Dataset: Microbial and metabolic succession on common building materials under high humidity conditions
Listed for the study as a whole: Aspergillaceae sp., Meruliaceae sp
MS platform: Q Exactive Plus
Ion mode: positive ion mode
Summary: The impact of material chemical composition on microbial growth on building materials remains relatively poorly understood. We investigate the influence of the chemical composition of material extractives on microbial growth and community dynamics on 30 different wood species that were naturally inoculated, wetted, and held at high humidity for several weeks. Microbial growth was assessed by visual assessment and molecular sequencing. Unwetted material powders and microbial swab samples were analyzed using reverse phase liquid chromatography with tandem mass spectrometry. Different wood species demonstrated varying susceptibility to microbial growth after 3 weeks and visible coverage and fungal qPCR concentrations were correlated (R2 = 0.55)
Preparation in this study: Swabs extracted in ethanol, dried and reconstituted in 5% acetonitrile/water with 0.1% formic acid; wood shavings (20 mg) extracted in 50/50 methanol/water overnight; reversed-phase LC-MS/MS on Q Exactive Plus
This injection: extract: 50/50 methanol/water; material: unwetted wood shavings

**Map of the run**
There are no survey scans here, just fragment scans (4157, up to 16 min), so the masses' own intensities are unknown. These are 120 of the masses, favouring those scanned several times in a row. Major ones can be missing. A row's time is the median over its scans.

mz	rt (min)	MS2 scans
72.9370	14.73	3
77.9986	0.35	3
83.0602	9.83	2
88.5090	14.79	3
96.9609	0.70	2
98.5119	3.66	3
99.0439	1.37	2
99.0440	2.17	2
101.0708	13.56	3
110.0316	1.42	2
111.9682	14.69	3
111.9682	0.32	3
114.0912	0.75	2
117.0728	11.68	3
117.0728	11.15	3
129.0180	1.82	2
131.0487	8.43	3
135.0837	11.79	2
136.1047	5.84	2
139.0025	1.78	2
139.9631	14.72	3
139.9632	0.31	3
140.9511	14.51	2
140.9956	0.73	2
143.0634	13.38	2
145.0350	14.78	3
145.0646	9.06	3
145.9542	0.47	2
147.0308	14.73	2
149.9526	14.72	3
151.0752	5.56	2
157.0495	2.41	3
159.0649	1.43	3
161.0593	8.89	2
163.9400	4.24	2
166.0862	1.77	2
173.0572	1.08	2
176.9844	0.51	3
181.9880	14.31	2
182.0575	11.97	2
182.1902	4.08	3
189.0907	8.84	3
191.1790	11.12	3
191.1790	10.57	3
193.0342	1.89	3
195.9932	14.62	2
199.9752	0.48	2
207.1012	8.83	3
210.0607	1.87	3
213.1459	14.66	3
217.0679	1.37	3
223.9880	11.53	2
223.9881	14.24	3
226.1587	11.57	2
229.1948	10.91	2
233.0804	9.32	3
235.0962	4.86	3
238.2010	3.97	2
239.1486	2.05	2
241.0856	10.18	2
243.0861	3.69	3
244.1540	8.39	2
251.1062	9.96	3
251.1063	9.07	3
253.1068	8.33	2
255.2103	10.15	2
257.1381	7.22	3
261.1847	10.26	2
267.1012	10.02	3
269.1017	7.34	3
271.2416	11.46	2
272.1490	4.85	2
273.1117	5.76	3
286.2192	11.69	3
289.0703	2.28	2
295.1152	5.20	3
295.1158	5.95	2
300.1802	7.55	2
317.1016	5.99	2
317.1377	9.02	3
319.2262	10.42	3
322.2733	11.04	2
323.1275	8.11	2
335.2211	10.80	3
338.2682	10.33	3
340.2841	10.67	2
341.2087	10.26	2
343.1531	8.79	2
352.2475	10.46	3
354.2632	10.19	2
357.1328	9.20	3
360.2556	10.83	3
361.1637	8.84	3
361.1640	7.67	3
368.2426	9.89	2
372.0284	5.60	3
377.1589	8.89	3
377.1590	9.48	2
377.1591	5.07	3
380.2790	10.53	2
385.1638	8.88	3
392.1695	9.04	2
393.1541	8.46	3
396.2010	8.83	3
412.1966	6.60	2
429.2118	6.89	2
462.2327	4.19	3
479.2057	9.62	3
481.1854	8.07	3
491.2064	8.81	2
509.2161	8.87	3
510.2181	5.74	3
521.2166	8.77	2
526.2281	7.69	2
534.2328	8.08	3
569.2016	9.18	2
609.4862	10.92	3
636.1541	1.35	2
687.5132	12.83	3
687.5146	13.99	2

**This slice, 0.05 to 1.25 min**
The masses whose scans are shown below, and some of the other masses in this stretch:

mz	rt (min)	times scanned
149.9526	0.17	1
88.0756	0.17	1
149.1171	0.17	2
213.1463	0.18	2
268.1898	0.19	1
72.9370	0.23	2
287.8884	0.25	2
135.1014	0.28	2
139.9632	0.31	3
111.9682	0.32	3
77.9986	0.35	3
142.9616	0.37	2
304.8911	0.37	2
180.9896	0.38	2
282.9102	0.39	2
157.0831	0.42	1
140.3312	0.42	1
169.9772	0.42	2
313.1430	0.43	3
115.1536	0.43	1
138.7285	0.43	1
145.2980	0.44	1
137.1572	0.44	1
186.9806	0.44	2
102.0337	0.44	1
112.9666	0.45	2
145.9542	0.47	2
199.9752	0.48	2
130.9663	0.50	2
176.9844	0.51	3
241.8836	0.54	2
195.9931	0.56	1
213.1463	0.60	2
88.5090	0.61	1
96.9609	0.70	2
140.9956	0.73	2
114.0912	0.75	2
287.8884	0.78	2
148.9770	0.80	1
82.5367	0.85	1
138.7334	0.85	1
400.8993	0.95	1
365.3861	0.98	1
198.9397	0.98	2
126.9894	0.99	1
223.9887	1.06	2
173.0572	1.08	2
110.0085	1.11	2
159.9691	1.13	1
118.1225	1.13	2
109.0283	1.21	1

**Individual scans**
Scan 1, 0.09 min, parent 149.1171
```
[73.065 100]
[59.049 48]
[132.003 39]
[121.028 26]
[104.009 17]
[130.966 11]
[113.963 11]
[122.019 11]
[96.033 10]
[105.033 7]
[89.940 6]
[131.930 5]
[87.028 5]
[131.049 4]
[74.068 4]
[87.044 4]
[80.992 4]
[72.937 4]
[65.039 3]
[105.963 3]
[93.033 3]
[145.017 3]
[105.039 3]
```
Ion C7H17O3+, likely [M+H]+ of C7H16O3; structure open. Class: Organooxygen compounds.
Annotated peaks: 87.044 = C4H7O2+ | 73.065 = C4H9O+ loss of C3H8O2 | 59.049 = C3H7O+ loss of C4H10O2

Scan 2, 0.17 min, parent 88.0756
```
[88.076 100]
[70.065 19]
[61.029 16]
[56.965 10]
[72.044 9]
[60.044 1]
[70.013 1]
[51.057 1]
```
Ion C4H10NO+, likely [M+H]+ of C4H9NO; structure open.
Annotated peaks: 88.076 = C4H10NO+ (precursor) | 72.044 = C3H6NO+ loss of CH4 | 70.065 = C4H8N+ loss of H2O | 60.044 = C2H6NO+ loss of C2H4
Possible structures for C4H9NO [M+H]+ (probability): Dimethylacetamide, CC(=O)N(C)C 19% | Butyramide, CCCC(N)=O 11% | 2-(1-Aziridinyl)ethanol, OCCN1CC1 10% | Isobutyramide, CC(C)C(N)=O 7% | N-ethylacetamide, CCNC(C)=O 3% | not listed 50%

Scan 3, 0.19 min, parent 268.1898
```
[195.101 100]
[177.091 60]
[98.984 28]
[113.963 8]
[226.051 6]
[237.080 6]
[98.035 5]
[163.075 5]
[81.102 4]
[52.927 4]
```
The ion is C15H26NO3+.
Annotated peaks: 195.101 = C11H15O3+ loss of C4H11N

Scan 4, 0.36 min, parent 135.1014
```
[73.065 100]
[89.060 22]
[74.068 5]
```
The ion is C6H15O3+. Class: Organooxygen compounds.
Annotated peaks: 89.060 = C4H9O2+ loss of C2H6O | 73.065 = C4H9O+ loss of C2H6O2

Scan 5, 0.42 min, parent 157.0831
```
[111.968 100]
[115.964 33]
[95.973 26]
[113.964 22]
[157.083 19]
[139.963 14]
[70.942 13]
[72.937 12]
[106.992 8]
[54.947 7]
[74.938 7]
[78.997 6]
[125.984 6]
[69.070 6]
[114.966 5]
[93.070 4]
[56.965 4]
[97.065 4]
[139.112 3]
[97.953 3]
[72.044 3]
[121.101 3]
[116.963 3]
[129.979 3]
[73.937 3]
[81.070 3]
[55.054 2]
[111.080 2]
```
Tentative composition C6H14NaO3+. This ion alone may not settle the call. Much of the strong signal is not assigned to this ion.

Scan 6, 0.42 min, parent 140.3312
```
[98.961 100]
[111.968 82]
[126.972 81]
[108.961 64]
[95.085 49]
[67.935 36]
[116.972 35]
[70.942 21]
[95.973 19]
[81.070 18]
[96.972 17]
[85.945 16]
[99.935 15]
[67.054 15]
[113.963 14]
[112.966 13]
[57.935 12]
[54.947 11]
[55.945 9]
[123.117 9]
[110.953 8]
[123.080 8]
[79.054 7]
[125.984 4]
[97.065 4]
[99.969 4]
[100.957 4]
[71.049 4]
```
No annotation.

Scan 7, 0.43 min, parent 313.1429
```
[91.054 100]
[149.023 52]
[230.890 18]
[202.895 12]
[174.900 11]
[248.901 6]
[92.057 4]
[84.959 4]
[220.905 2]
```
Benzyl butyl phthalate, CCCCOC(=O)c1ccccc1C(=O)OCc1ccccc1 or a close isomer (C19H20O4, [M+H]+). Class: Benzene and substituted derivatives.
Annotated peaks: 149.023 = C8H5O3+ | 91.054 = C7H7+
Possible structures for C19H20O4 [M+H]+ (probability): Benzyl butyl phthalate, CCCCOC(=O)c1ccccc1C(=O)OCc1ccccc1 47% | not listed 53%

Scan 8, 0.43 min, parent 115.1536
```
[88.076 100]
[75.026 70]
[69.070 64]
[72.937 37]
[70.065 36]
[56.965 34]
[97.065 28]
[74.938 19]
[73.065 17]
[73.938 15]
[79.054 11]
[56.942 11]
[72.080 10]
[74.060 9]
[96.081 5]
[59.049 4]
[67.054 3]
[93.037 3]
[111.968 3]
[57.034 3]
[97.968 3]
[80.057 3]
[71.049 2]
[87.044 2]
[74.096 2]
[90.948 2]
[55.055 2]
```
Not annotated.

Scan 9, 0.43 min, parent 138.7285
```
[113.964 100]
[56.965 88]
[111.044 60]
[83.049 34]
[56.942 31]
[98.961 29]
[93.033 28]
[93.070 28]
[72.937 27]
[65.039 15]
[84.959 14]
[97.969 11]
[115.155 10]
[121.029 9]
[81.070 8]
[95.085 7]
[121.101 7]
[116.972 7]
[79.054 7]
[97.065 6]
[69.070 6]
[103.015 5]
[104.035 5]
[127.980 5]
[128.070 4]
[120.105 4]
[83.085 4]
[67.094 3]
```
No confident match or formula.

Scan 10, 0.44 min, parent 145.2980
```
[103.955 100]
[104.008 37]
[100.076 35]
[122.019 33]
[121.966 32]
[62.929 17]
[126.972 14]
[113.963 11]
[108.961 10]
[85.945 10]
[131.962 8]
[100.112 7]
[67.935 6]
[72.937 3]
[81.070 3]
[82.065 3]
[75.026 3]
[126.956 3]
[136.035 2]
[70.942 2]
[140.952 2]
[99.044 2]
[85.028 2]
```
Unknown.

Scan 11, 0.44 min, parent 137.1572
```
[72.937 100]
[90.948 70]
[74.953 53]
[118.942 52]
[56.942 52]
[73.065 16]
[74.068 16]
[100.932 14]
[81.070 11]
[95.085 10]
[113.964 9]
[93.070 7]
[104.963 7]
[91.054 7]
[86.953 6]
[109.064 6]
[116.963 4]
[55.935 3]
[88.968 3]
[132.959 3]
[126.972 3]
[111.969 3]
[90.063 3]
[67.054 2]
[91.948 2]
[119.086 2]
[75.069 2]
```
No confident match or formula.

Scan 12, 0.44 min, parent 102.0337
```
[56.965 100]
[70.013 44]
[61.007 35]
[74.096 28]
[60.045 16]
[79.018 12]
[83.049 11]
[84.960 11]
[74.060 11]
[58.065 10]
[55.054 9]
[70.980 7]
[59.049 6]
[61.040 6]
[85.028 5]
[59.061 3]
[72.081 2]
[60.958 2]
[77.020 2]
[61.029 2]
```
No confident match or formula.

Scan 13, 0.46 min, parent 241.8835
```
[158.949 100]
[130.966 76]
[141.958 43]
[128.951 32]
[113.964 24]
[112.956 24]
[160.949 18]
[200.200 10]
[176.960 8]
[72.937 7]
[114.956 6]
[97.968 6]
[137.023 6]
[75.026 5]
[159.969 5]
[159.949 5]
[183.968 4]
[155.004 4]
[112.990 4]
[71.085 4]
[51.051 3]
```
Reads as inorganic or metal-containing ion.

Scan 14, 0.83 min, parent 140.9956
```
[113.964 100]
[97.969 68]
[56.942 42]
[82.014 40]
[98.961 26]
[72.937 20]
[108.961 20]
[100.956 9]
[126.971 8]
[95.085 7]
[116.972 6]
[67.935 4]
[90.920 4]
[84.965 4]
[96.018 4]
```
Reads as inorganic or metal-containing ion.

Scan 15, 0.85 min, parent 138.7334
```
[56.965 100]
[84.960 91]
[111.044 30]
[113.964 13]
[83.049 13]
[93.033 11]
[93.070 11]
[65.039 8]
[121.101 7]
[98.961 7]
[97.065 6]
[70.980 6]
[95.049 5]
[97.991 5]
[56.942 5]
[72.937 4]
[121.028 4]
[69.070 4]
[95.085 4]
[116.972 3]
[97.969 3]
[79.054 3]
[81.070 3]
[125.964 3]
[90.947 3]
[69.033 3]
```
Not annotated.

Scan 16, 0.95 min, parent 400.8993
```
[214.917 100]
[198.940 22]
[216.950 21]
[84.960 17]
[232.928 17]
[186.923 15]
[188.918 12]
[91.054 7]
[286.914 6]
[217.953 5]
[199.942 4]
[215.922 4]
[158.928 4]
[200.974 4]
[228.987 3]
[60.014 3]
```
Reads as inorganic or metal-containing ion.

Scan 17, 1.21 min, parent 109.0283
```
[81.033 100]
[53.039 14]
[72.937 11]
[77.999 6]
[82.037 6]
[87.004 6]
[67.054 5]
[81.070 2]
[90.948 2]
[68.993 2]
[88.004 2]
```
The ion is C6H5O2+. Possibly formed in the source.
Annotated peaks: 81.033 = C5H5O+ loss of CO | 53.039 = C4H5+ loss of C2O2

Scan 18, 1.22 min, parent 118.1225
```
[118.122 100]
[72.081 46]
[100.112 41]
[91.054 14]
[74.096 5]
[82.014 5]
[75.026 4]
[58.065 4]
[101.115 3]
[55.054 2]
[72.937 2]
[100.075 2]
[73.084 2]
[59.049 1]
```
Ion C6H16NO+, likely [M+H]+ of C6H15NO; structure open.
Annotated peaks: 118.122 = C6H16NO+ (precursor) | 100.112 = C6H14N+ loss of H2O | 74.096 = C4H12N+ loss of C2H4O | 72.081 = C4H10N+ loss of C2H6O | 58.065 = C3H8N+ loss of C3H8O | 55.054 = C4H7+
Possible structures for C6H15NO [M+H]+ (probability): N,N-Diethylethanolamine, CCN(CC)CCO 36% | 3-(ethylamino)butan-2-ol, CCNC(C)C(C)O 7% | not listed 57%

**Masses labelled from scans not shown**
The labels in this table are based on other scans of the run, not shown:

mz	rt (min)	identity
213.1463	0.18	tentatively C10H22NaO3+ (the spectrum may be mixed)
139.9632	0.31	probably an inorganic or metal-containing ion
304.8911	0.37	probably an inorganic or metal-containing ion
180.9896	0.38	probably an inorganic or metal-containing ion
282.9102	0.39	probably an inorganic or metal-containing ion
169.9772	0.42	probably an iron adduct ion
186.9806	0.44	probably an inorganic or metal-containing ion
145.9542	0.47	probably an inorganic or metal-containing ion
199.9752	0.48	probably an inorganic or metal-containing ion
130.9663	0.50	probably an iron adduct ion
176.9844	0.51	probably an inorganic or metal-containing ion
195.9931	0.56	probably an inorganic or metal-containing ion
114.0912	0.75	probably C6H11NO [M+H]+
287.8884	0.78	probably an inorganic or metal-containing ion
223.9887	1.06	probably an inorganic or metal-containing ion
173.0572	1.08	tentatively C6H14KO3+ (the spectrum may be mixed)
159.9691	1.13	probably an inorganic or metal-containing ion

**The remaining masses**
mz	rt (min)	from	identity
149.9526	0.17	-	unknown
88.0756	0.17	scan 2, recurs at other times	probably C4H9NO [M+H]+ (perhaps background, or a peak's tail)
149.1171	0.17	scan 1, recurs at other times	probably C7H16O3 [M+H]+ (perhaps background, or a peak's tail)
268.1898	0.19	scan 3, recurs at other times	C15H26NO3+ (perhaps background, or a peak's tail)
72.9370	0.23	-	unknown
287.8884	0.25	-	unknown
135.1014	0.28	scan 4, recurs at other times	C6H15O3+ (perhaps background, or a peak's tail)
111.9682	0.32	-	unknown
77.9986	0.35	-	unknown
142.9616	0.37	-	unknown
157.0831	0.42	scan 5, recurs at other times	tentatively C6H14NaO3+ (the spectrum may be mixed) (perhaps background, or a peak's tail)
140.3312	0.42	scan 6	unknown
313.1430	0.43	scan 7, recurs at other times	Benzyl butyl phthalate or an isomer, C19H20O4 [M+H]+, usually a lab contaminant (perhaps background, or a peak's tail)
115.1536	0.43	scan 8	unknown
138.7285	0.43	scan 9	unknown
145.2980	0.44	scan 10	unknown
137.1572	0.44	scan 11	unknown
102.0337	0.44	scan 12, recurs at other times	unknown (perhaps background, or a peak's tail)
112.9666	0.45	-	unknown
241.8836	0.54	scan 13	probably an inorganic or metal-containing ion
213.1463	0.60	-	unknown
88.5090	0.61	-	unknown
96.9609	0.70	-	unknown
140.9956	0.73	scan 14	probably an inorganic or metal-containing ion
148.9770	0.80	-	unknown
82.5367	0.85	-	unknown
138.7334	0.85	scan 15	unknown
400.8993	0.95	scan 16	probably an inorganic or metal-containing ion
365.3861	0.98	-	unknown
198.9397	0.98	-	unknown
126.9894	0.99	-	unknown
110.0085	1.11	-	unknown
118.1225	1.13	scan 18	probably C6H15NO [M+H]+
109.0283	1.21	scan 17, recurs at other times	C6H5O2+ (perhaps background, or a peak's tail)